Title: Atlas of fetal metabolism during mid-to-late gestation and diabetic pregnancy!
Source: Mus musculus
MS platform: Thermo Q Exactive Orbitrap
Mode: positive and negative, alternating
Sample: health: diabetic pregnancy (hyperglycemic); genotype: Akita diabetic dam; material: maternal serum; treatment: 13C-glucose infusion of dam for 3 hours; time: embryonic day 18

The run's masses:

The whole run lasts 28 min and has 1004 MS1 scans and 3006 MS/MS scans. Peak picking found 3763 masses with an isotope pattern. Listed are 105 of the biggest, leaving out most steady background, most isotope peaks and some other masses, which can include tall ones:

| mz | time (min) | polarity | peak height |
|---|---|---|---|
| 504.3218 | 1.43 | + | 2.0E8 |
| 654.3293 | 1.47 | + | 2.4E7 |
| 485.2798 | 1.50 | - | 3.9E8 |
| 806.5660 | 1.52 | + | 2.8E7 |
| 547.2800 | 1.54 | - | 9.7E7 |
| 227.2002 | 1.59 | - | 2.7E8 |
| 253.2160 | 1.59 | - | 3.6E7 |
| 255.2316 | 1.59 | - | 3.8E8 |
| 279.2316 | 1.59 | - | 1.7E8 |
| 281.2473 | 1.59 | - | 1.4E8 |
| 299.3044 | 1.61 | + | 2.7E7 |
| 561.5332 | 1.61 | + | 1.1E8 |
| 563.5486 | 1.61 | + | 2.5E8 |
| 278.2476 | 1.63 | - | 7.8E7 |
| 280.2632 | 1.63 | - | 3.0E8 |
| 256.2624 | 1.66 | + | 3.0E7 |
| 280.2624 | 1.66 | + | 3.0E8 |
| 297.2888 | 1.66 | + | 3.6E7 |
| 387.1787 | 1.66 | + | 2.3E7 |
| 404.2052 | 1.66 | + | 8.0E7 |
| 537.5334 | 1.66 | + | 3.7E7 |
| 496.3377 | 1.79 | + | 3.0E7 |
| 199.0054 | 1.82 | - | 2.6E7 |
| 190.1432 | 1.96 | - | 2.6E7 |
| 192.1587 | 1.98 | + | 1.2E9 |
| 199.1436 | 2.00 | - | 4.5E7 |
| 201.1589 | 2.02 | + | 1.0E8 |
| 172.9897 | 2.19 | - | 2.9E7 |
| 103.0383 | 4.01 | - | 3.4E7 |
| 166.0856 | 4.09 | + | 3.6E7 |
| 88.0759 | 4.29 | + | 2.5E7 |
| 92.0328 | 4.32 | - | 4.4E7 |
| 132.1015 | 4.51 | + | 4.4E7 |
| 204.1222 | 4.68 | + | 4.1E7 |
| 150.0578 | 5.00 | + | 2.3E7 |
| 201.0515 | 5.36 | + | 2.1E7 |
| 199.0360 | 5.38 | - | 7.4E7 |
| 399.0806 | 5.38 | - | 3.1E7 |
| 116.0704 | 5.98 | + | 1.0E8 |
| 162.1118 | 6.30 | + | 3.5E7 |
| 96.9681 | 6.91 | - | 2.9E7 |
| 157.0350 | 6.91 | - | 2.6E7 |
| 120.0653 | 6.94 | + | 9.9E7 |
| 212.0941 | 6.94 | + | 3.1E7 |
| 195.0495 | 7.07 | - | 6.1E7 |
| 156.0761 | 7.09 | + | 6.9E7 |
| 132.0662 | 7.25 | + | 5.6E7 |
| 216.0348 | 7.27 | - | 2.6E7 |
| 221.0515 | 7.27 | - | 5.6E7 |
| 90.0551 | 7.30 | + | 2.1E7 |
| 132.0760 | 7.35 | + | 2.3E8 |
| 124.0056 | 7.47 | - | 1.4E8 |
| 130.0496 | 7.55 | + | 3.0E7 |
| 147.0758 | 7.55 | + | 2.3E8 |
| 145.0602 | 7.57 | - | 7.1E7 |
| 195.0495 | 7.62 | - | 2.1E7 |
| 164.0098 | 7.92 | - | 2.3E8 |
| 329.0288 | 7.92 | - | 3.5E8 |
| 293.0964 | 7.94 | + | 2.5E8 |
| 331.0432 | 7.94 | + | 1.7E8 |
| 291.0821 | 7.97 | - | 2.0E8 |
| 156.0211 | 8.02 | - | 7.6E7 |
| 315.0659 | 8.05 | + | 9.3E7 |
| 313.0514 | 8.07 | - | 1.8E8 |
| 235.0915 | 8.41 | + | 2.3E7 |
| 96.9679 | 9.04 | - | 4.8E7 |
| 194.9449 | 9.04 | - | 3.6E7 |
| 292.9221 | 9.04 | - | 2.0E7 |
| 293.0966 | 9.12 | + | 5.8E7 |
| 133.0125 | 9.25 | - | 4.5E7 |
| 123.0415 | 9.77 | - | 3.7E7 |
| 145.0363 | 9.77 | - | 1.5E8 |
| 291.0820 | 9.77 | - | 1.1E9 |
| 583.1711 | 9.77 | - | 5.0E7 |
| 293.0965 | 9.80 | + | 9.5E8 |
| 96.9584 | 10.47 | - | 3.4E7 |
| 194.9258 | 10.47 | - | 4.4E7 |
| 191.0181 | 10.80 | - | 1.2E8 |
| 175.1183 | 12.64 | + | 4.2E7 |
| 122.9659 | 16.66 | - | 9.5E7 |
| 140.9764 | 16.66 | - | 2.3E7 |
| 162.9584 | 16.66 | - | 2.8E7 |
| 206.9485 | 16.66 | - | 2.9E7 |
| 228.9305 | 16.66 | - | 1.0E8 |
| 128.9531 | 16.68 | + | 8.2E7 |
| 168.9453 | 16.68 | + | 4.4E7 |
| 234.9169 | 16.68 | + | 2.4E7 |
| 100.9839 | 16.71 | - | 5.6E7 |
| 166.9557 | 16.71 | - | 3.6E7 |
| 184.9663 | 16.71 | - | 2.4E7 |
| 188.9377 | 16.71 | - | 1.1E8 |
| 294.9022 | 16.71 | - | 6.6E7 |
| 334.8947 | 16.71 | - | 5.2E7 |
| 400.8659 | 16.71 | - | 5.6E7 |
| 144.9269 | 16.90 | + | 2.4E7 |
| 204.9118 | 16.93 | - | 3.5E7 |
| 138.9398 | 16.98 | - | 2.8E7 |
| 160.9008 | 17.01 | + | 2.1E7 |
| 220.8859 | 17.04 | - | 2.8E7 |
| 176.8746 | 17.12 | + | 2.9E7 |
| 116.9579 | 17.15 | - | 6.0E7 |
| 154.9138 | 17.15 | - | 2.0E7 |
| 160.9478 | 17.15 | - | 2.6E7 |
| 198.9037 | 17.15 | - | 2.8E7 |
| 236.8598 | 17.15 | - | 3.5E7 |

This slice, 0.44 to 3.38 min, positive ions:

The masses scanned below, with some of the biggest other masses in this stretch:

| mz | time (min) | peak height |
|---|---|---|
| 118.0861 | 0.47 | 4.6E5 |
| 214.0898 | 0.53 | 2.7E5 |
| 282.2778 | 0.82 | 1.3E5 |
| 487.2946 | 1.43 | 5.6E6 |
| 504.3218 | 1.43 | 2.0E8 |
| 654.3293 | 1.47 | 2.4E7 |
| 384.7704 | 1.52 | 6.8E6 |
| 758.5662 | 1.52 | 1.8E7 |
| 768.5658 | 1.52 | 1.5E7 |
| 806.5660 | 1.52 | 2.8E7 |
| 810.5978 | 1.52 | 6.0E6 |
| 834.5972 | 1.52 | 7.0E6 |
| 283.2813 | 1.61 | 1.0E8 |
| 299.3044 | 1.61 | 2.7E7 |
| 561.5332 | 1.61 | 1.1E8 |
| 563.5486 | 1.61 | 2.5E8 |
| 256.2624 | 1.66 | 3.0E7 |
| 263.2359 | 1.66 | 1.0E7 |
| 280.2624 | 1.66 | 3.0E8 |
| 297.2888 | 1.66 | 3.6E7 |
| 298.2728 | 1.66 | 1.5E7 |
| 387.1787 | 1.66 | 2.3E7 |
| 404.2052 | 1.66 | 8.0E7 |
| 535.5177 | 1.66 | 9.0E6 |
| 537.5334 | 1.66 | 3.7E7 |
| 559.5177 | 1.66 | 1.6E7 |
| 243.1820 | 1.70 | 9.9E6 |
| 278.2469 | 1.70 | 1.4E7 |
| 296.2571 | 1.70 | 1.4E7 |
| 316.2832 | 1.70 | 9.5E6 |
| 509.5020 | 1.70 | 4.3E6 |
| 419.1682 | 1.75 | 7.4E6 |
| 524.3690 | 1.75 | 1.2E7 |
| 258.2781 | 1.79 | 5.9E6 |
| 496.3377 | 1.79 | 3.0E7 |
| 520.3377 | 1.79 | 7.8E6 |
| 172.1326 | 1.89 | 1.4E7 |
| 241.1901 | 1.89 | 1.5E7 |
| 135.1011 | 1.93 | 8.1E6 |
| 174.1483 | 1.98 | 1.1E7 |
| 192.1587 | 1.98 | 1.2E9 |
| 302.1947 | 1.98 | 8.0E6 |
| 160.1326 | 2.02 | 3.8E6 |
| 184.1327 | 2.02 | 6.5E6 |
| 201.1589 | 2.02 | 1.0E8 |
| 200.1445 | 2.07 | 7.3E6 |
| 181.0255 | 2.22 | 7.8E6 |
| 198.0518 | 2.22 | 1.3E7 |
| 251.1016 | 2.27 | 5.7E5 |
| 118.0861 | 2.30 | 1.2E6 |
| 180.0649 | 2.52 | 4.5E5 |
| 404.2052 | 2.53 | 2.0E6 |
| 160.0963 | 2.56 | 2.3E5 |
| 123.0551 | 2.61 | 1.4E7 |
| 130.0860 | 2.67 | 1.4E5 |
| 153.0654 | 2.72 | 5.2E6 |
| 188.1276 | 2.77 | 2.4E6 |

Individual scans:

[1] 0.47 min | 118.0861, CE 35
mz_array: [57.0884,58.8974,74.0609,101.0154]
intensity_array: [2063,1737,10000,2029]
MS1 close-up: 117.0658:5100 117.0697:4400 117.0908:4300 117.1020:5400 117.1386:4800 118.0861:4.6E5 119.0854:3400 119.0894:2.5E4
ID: Best ion formula, uncertain: C5H12NO2+. Estimated probability 0.72.
Peak assignments: 74.0609: C3H8NO+ (C2H4O lost)

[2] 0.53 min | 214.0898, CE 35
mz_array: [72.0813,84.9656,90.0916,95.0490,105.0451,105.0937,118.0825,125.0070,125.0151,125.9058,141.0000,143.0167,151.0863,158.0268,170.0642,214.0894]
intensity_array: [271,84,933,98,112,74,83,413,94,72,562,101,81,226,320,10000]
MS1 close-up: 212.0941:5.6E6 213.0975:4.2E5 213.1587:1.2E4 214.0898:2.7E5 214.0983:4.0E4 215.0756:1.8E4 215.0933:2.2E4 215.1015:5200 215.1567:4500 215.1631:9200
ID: Best ion formula, uncertain: C7H18NO4S+. What was isolated is the M+2 isotope of that ion.

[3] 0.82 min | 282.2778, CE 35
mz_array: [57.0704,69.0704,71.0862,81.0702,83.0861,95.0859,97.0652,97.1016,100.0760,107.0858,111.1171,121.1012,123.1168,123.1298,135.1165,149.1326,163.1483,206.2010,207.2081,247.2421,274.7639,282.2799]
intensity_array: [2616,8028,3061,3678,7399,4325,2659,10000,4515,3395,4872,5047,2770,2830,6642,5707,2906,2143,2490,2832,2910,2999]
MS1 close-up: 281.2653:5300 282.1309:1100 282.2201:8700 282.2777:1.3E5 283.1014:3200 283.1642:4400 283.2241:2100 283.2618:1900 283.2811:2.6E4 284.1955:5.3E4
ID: C18H36NO+; most likely C18H35NO as [M+H]+. No structure assigned. Estimated probability 0.73. Likely class: Fatty Acyls.
Peak assignments: 57.0704: C4H9+; 69.0704: C5H9+; 71.0862: C5H11+; 81.0702: C6H9+; 83.0861: C6H11+ (C12H25NO lost); 95.0859: C7H11+ (C11H25NO lost); 97.0652: C6H9O+ (C12H27N lost); 97.1016: C7H13+ (C11H23NO lost); 100.0760: C5H10NO+ (C13H26 lost); 107.0858: C8H11+; 111.1171: C8H15+ (C10H21NO lost); 121.1012: C9H13+; 123.1168: C9H15+ (C9H21NO lost); 135.1165: C10H15+; 149.1326: C11H17+; 247.2421: C18H31+ (H2O + NH3 lost); 282.2799: C18H36NO+ (precursor)

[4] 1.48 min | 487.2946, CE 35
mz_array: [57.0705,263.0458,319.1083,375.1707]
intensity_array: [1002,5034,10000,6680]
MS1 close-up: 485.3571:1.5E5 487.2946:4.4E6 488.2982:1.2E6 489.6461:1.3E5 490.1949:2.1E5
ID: Tentatively CC(C)(C)c1cc2c(c(C(C)(C)C)c1)OP(=O)(O)Oc1c(cc(C(C)(C)C)cc1C(C)(C)C)C2 (C29H43O4P, [M+H]+). Estimated probability 0.53. Likely class: Organic phosphoric acids and derivatives.
Possible structures for C29H43O4P [M+H]+ (probability): CC(C)(C)c1cc2c(c(C(C)(C)C)c1)OP(=O)(O)Oc1c(cc(C(C)(C)C)cc1C(C)(C)C)C2, p=0.53; CC(C)(C)c1ccc2c(C(C)(C)C)c1Cc1c(C(C)(C)C)ccc(c1C(C)(C)C)OP(=O)(O)O2, p=0.04; COP1(=O)Oc2c(cc(C(C)(C)C)cc2C(C)(C)C)-c2cc(C(C)(C)C)cc(C(C)(C)C)c2O1, p=0.04; CC(C)(C)c1cc2c(c(C(C)(C)C)c1)Cc1c(cc(C(C)(C)C)cc1C(C)(C)C)OP(=O)(O)O2, p=0.04; other, p=0.35
Peak assignments: 57.0705: C4H9+; 263.0458: C13H12O4P+; 319.1083: C17H20O4P+ (C12H24 lost); 375.1707: C21H28O4P+ (C8H16 lost)

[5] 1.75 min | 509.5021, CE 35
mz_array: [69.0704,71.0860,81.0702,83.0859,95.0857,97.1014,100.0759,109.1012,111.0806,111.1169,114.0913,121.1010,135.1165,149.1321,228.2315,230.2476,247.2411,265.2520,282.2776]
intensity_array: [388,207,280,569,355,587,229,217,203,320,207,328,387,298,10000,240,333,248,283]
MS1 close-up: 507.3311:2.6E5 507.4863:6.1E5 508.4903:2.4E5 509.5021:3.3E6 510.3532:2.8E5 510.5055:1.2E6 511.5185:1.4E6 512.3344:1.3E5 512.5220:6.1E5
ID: Best ion formula, uncertain: C32H65N2O2+. Estimated probability 0.69. Likely class: Fatty Acyls.
Peak assignments: 83.0859: C6H11+; 97.1014: C7H13+; 228.2315: C14H30NO+

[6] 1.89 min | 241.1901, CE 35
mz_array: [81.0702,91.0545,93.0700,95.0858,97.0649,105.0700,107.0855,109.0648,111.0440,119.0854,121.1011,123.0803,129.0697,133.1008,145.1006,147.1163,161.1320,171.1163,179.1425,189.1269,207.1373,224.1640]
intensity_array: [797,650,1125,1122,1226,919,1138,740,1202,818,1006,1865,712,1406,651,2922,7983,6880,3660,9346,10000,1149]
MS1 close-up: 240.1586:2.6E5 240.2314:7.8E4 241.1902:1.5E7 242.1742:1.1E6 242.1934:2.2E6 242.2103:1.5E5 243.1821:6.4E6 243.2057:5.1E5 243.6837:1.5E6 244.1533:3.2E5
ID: Best ion formula, uncertain: C13H25N2O2+. The call may need more than this one scan. Much of the strong signal is not assigned to this ion.

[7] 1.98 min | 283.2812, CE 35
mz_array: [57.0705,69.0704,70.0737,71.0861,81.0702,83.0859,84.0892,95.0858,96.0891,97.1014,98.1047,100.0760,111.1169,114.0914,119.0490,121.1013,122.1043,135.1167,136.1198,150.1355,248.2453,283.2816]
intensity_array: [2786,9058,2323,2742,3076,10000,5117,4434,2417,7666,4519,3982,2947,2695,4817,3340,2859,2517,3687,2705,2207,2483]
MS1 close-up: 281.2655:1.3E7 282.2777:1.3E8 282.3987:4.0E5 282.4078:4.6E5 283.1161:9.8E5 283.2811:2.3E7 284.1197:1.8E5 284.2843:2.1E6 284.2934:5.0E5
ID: Probably FA 18:1 amide, C18H35NO, as [M+H]+. What was isolated is the M+1 isotope of that ion. Estimated probability 0.70.

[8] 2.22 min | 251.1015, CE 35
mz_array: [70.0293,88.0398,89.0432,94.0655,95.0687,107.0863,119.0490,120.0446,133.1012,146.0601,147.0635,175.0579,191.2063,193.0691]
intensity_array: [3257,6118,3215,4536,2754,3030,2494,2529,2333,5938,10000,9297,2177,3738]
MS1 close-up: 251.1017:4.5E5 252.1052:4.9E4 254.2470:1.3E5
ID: C12H15N2O4+; most likely C12H14N2O4 as [M+H]+. No structure assigned. Much of the strong signal is not assigned to this ion.

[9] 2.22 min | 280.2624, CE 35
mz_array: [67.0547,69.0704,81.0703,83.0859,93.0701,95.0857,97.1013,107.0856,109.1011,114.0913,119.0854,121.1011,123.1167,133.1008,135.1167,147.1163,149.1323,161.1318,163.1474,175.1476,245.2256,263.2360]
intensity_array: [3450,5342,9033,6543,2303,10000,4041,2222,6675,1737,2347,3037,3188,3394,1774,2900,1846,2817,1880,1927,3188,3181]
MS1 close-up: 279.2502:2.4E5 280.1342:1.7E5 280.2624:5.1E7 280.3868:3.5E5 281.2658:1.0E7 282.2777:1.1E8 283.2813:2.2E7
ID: Tentatively the lipid FA 18:2 amide (C18H33NO, [M+H]+). Estimated probability 0.66.
Peak assignments: 67.0547: C5H7+; 69.0704: C5H9+; 81.0703: C6H9+ (C12H25NO lost); 83.0859: C6H11+ (C12H23NO lost); 93.0701: C7H9+ (C11H25NO lost); 95.0857: C7H11+ (C11H23NO lost); 97.1013: C7H13+ (C11H21NO lost); 107.0856: C8H11+ (C10H23NO lost); 109.1011: C8H13+ (C10H21NO lost); 114.0913: C6H12NO+ (C12H22 lost); 119.0854: C9H11+; 121.1011: C9H13+ (C9H21NO lost); 123.1167: C9H15+ (C9H19NO lost); 133.1008: C10H13+; 135.1167: C10H15+ (C8H19NO lost); 147.1163: C11H15+; 149.1323: C11H17+ (C7H17NO lost); 163.1474: C12H19+ (C6H15NO lost); 245.2256: C18H29+ (H2O + NH3 lost); 263.2360: C18H31O+ (NH3 lost)

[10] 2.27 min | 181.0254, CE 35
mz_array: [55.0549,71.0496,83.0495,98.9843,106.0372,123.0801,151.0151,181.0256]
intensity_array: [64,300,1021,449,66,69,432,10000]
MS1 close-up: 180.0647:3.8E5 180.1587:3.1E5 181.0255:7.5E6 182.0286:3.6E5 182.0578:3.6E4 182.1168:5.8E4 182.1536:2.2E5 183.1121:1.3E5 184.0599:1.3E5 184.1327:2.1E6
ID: C5H10O5P+; most likely C5H9O5P as [M+H]+. No structure assigned. Estimated probability 0.70.
Possible structures for C5H9O5P [M+H]+ (probability): O=P12OCC(CO)(CO1)CO2, p=0.31; O=P1(O)OCC2(COC2)CO1 (in silico), p=0.06; other, p=0.63
Peak assignments: 55.0549: C4H7+ (CH3O5P lost); 71.0496: C4H7O+ (CH3O4P lost); 83.0495: C5H7O+ (H3PO4 lost); 98.9843: H4O4P+ (C5H6O lost); 151.0151: C4H8O4P+ (CH2O lost); 181.0256: C5H10O5P+ (precursor)

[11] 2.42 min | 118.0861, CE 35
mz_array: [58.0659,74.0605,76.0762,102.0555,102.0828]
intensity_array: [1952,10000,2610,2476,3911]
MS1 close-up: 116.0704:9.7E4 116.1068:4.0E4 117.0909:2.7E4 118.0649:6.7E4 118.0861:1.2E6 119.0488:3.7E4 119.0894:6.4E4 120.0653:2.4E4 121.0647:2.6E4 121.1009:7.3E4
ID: Best ion formula, uncertain: C5H12NO2+. Estimated probability 0.63.
Peak assignments: 58.0659: C3H8N+ (C2H4O2 lost); 74.0605: C3H8NO+ (C2H4O lost); 76.0762: C3H10NO+ (C2H2O lost); 102.0555: C4H8NO2+ (CH4 lost)

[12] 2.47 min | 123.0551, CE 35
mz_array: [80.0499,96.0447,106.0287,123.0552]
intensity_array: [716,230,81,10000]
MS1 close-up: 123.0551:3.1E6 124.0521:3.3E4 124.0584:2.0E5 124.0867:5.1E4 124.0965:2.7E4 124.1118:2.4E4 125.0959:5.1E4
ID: [M+H]+ of C6H6N2O, probably Nicotinamide, NC(=O)c1cccnc1. Estimated probability 0.89. Likely class: Pyridines and derivatives.
Possible structures for C6H6N2O [M+H]+ (probability): Nicotinamide, NC(=O)c1cccnc1, p=0.89; Isonicotinamide, NC(=O)c1ccncc1, p=0.03; other, p=0.08
Peak assignments: 80.0499: C5H6N+ (HNCO lost); 96.0447: C5H6NO+ (HCN lost); 106.0287: C6H4NO+ (NH3 lost); 123.0552: C6H7N2O+ (precursor)

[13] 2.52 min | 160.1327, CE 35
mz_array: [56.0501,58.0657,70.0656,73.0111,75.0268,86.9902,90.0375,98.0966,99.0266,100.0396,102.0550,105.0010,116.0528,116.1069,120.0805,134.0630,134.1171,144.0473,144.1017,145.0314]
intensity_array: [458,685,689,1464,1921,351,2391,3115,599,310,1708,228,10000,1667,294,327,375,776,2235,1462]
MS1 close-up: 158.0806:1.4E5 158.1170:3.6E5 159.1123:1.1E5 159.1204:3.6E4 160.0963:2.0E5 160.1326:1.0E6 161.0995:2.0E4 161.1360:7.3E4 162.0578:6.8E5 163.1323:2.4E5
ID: Ion formula C8H18NO2+; adduct and structure open. Much of the strong signal is not assigned to this ion.

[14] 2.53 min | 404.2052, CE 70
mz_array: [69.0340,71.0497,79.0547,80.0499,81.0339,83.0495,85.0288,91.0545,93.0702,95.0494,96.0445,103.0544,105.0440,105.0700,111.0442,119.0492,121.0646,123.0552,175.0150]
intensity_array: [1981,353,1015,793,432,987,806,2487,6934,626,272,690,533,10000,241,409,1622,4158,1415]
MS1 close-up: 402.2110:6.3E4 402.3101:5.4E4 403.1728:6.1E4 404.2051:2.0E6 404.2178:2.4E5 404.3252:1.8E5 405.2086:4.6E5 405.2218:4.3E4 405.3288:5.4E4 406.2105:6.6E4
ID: Best ion formula, uncertain: C22H30NO6+. Estimated probability 0.61.
Possible structures for C22H26O6 [M+NH4]+ (probability): Cc1ccc(C2OC3COC(c4ccc(C)cc4)OC3C(C(O)CO)O2)cc1, p=0.31; Cc1ccccc1C1OC2COC(c3ccccc3C)OC2C(C(O)CO)O1, p=0.07; Cc1cccc(C2OC3COC(c4cccc(C)c4)OC3C(C(O)CO)O2)c1, p=0.06; Cc1ccc(C2OCC(C3OC(c4ccc(C)cc4)OC3C(O)CO)O2)cc1, p=0.05; other, p=0.51
Peak assignments: 69.0340: C4H5O+; 79.0547: C6H7+; 81.0339: C5H5O+; 83.0495: C5H7O+; 85.0288: C4H5O2+; 91.0545: C7H7+; 93.0702: C7H9+; 95.0494: C6H7O+; 103.0544: C8H7+; 105.0700: C8H9+; 119.0492: C8H7O+; 121.0646: C8H9O+

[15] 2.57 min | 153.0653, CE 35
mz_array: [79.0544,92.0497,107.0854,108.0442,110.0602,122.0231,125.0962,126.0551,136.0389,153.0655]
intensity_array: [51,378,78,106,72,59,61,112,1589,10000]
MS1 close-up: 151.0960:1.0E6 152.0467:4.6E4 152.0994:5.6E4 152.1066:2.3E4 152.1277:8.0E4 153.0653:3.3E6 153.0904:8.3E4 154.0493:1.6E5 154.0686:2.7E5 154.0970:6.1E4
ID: [M+H]+ of C7H8N2O2, probably N1-Methyl-2-pyridone-5-carboxamide, Cn1cc(C(N)=O)ccc1=O. Estimated probability 0.85. Likely class: Pyridines and derivatives.
Possible structures for C7H8N2O2 [M+H]+ (probability): N1-Methyl-2-pyridone-5-carboxamide, Cn1cc(C(N)=O)ccc1=O, p=0.85; other, p=0.15
Peak assignments: 92.0497: C6H6N+ (CH3NO2 lost); 108.0442: C6H6NO+ (CH3NO lost); 110.0602: C6H8NO+ (HNCO lost); 126.0551: C6H8NO2+ (HCN lost); 136.0389: C7H6NO2+ (NH3 lost); 153.0655: C7H9N2O2+ (precursor)

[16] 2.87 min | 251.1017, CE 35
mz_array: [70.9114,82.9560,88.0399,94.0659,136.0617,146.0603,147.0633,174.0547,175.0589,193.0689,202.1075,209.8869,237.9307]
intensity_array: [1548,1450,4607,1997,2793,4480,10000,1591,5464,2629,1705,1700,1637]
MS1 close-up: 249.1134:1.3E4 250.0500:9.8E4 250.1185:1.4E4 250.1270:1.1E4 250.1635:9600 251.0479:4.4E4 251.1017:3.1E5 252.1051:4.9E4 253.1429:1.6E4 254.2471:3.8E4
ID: C12H15N2O4+; most likely C12H14N2O4 as [M+H]+. No structure assigned. Much of the strong signal is not assigned to this ion.

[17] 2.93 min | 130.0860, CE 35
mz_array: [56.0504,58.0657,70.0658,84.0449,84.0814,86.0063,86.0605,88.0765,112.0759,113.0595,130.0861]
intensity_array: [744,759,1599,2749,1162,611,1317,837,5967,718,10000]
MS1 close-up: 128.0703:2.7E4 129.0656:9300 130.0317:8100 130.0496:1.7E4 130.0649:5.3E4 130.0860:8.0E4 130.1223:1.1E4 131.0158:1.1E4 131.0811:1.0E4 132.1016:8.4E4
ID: C6H12NO2+; most likely C6H11NO2 as [M+H]+. No structure assigned. Estimated probability 0.84. The spectrum may be mixed.
Peak assignments: 56.0504: C3H6N+ (C3H6O2 lost); 58.0657: C3H8N+ (C3H4O2 lost); 70.0658: C4H8N+ (C2H4O2 lost); 84.0449: C4H6NO+ (C2H6O lost); 84.0814: C5H10N+ (CH2O2 lost); 86.0605: C4H8NO+ (C2H4O lost); 88.0765: C4H10NO+ (C2H2O lost); 112.0759: C6H10NO+ (H2O lost); 113.0595: C6H9O2+ (NH3 lost); 130.0861: C6H12NO2+ (precursor)

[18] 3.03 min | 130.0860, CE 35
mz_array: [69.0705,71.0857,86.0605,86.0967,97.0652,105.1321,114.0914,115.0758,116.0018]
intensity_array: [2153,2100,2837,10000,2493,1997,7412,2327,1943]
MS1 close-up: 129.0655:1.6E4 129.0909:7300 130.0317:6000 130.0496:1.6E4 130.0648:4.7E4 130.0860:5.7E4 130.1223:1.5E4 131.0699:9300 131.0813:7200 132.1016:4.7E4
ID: Best ion formula, uncertain: C6H12NO2+. Estimated probability 0.88. The spectrum may be mixed.
Peak assignments: 69.0705: C5H9+ (CH3NO2 lost); 71.0857: C5H11+ (CHNO2 lost); 86.0605: C4H8NO+ (C2H4O lost); 86.0967: C5H12N+ (CO2 lost)

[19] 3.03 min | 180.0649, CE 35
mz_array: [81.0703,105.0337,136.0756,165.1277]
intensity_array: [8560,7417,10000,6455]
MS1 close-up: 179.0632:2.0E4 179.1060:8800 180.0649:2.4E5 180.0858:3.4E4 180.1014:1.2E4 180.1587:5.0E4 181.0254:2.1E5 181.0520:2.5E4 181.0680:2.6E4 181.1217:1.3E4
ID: C9H10NO3+; most likely C9H9NO3 as [M+H]+. No structure assigned. Estimated probability 0.77.
Possible structures for C9H9NO3 [M+H]+ (probability): Hippuric acid, O=C(O)CNC(=O)c1ccccc1, p=0.32; other, p=0.68
Peak assignments: 81.0703: C6H9+ (C3HNO3 lost); 105.0337: C7H5O+ (C2H5NO2 lost); 136.0756: C8H10NO+ (CO2 lost)

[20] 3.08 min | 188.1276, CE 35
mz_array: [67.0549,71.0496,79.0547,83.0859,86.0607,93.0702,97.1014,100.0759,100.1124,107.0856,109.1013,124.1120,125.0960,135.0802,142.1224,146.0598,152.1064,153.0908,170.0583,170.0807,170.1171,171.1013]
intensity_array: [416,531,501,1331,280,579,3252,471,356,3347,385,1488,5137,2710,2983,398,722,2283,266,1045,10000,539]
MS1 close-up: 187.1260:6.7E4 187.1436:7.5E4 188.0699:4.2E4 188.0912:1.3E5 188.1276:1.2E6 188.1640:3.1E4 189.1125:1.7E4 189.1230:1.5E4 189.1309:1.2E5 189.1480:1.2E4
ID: Tentatively 9-amino-9-oxononanoic acid, NC(=O)CCCCCCCC(=O)O (C9H17NO3, [M+H]+). Estimated probability 0.52. Likely class: Fatty Acyls.
Possible structures for C9H17NO3 [M+H]+ (probability): 9-amino-9-oxononanoic acid, NC(=O)CCCCCCCC(=O)O, p=0.52; 8-amino-7-oxononanoic acid, CC(N)C(=O)CCCCCC(=O)O, p=0.07; 8-amino-2-methyl-8-oxooctanoic acid, CC(CCCCCC(N)=O)C(=O)O, p=0.05; other, p=0.36
Peak assignments: 67.0549: C5H7+ (C4H11NO3 lost); 71.0496: C4H7O+ (C5H11NO2 lost); 79.0547: C6H7+; 83.0859: C6H11+ (C3H7NO3 lost); 93.0702: C7H9+; 97.1014: C7H13+ (C2H5NO3 lost); 100.0759: C5H10NO+ (C4H8O2 lost); 107.0856: C8H11+; 124.1120: C8H14N+ (CH2O2 + H2O lost); 125.0960: C8H13O+ (CH5NO2 lost); 135.0802: C9H11O+ (2 H2O + NH3 lost); 142.1224: C8H16NO+ (CH2O2 lost); 152.1064: C9H14NO+ (2 H2O lost); 153.0908: C9H13O2+ (H2O + NH3 lost); 170.1171: C9H16NO2+ (H2O lost); 171.1013: C9H15O3+ (NH3 lost)

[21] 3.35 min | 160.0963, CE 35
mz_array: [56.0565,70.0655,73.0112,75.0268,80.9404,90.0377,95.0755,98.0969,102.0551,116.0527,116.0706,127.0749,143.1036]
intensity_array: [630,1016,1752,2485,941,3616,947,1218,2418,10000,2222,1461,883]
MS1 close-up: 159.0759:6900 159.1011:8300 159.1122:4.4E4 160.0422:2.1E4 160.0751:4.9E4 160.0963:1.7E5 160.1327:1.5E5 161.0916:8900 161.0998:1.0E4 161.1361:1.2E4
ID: Ion formula C7H14NO3+; adduct and structure open. This scan alone may not settle the call. Much of the strong signal is not assigned to this ion. The spectrum may be mixed.

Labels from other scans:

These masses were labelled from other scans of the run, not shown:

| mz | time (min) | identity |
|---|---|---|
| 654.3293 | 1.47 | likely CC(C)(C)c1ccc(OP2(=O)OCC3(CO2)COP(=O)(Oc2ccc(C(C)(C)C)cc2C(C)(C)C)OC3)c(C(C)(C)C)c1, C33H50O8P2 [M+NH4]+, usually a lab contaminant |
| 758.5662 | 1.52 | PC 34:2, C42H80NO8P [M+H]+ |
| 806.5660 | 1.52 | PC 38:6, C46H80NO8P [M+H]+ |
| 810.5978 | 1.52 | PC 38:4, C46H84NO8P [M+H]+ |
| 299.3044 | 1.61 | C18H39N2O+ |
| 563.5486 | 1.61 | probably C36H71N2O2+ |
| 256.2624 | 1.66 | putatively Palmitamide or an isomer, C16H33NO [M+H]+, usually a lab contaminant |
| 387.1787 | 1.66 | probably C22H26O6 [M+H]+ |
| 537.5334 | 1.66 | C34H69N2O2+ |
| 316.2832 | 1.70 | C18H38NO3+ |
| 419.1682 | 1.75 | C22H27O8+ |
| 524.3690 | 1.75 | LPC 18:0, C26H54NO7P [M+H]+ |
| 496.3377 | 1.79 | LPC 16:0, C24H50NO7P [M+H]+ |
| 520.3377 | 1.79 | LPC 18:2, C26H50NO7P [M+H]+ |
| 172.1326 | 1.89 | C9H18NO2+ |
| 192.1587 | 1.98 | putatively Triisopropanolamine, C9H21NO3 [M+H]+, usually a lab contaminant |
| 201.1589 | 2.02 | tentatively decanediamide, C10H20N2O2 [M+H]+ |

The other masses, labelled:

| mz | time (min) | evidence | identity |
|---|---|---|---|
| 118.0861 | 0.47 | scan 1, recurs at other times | tentatively C5H12NO2+ (perhaps background, or a peak's tail) |
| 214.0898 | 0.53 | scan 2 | perhaps an isotope peak of C7H18NO4S+ |
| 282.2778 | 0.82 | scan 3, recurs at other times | probably C18H35NO [M+H]+ (perhaps background, or a peak's tail) |
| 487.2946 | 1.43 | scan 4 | tentatively CC(C)(C)c1cc2c(c(C(C)(C)C)c1)OP(=O)(O)Oc1c(cc(C(C)(C)C)cc1C(C)(C)C)C2, C29H43O4P [M+H]+, usually a lab contaminant |
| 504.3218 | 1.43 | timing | probably [M+NH4]+ of the molecule that gives 487.2946 (C29H43O4P), usually a lab contaminant |
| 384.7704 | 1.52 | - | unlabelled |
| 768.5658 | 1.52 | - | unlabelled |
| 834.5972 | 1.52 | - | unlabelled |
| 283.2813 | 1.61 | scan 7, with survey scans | probably an isotope peak of 282.2777 |
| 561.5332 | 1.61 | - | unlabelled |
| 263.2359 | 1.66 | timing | probably [M+H-NH3]+ of the molecule that gives 280.2624 (tentatively FA 18:2 amide) |
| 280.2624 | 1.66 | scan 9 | tentatively FA 18:2 amide, C18H33NO [M+H]+ |
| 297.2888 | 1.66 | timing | probably [M+NH4]+ of the molecule that gives 280.2624 (tentatively FA 18:2 amide) |
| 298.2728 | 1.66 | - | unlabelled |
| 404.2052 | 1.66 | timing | probably [M+NH4]+ of the molecule that gives 387.1787 (C22H26O6) |
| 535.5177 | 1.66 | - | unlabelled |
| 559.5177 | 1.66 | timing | probably [2M+H]+ of the molecule that gives 280.2624 (tentatively FA 18:2 amide) |
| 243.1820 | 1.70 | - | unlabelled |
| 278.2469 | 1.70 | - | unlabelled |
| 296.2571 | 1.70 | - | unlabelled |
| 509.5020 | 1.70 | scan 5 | tentatively C32H65N2O2+ |
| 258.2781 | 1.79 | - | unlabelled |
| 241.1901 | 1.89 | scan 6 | tentatively C13H25N2O2+ (the spectrum may be mixed) |
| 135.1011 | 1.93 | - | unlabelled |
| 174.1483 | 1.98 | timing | probably [M+H-H2O]+ of the molecule that gives 192.1587 (putatively Triisopropanolamine), usually a lab contaminant |
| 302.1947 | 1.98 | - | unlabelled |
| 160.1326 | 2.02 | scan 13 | probably C8H18NO2+ (the spectrum may be mixed) |
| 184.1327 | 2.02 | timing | probably [M+H-NH3]+ of the molecule that gives 201.1589 (tentatively decanediamide) |
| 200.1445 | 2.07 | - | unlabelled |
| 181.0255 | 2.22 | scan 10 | probably C5H9O5P [M+H]+ |
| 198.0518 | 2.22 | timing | probably [M+NH4]+ of the molecule that gives 181.0255 (C5H9O5P) |
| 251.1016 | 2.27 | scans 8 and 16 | probably C12H14N2O4 [M+H]+ (the spectrum may be mixed) |
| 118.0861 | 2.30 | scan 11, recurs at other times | tentatively C5H12NO2+ (perhaps background, or a peak's tail) |
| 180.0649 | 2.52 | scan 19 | probably C9H9NO3 [M+H]+ |
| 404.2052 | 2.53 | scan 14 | tentatively C22H30NO6+ |
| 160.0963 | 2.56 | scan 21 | probably C7H14NO3+ (the spectrum may be mixed) |
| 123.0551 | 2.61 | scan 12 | likely Nicotinamide, C6H6N2O [M+H]+ |
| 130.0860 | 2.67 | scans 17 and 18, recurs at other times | probably C6H11NO2 [M+H]+ (the spectrum may be mixed) (perhaps background, or a peak's tail) |
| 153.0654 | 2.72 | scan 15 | likely N1-Methyl-2-pyridone-5-carboxamide, C7H8N2O2 [M+H]+ |
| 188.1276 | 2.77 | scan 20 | tentatively 9-amino-9-oxononanoic acid, C9H17NO3 [M+H]+ |

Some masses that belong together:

- At 1.43 min, 2 masses probably come from one molecule, tentatively CC(C)(C)c1cc2c(c(C(C)(C)C)c1)OP(=O)(O)Oc1c(cc(C(C)(C)C)cc1C(C)(C)C)C2 (C29H43O4P), usually a lab contaminant: 487.2946 [M+H]+ and 504.3218 [M+NH4]+.
- At 1.66 min, 4 masses probably come from one molecule, tentatively FA 18:2 amide (C18H33NO): 280.2624 [M+H]+, 297.2888 [M+NH4]+, 559.5177 [2M+H]+ and 263.2359 [M+H-NH3]+.
- At 1.66 min, 2 masses probably come from one molecule, C22H26O6: 387.1787 [M+H]+ and 404.2052 [M+NH4]+.
- At 1.98 min, 2 masses probably come from one molecule, putatively Triisopropanolamine (C9H21NO3), usually a lab contaminant: 192.1587 [M+H]+ and 174.1483 [M+H-H2O]+.
- At 2.02 min, 2 masses probably come from one molecule, tentatively decanediamide (C10H20N2O2): 201.1589 [M+H]+ and 184.1327 [M+H-NH3]+.
- At 2.22 min, 2 masses probably come from one molecule, C5H9O5P: 181.0255 [M+H]+ and 198.0518 [M+NH4]+.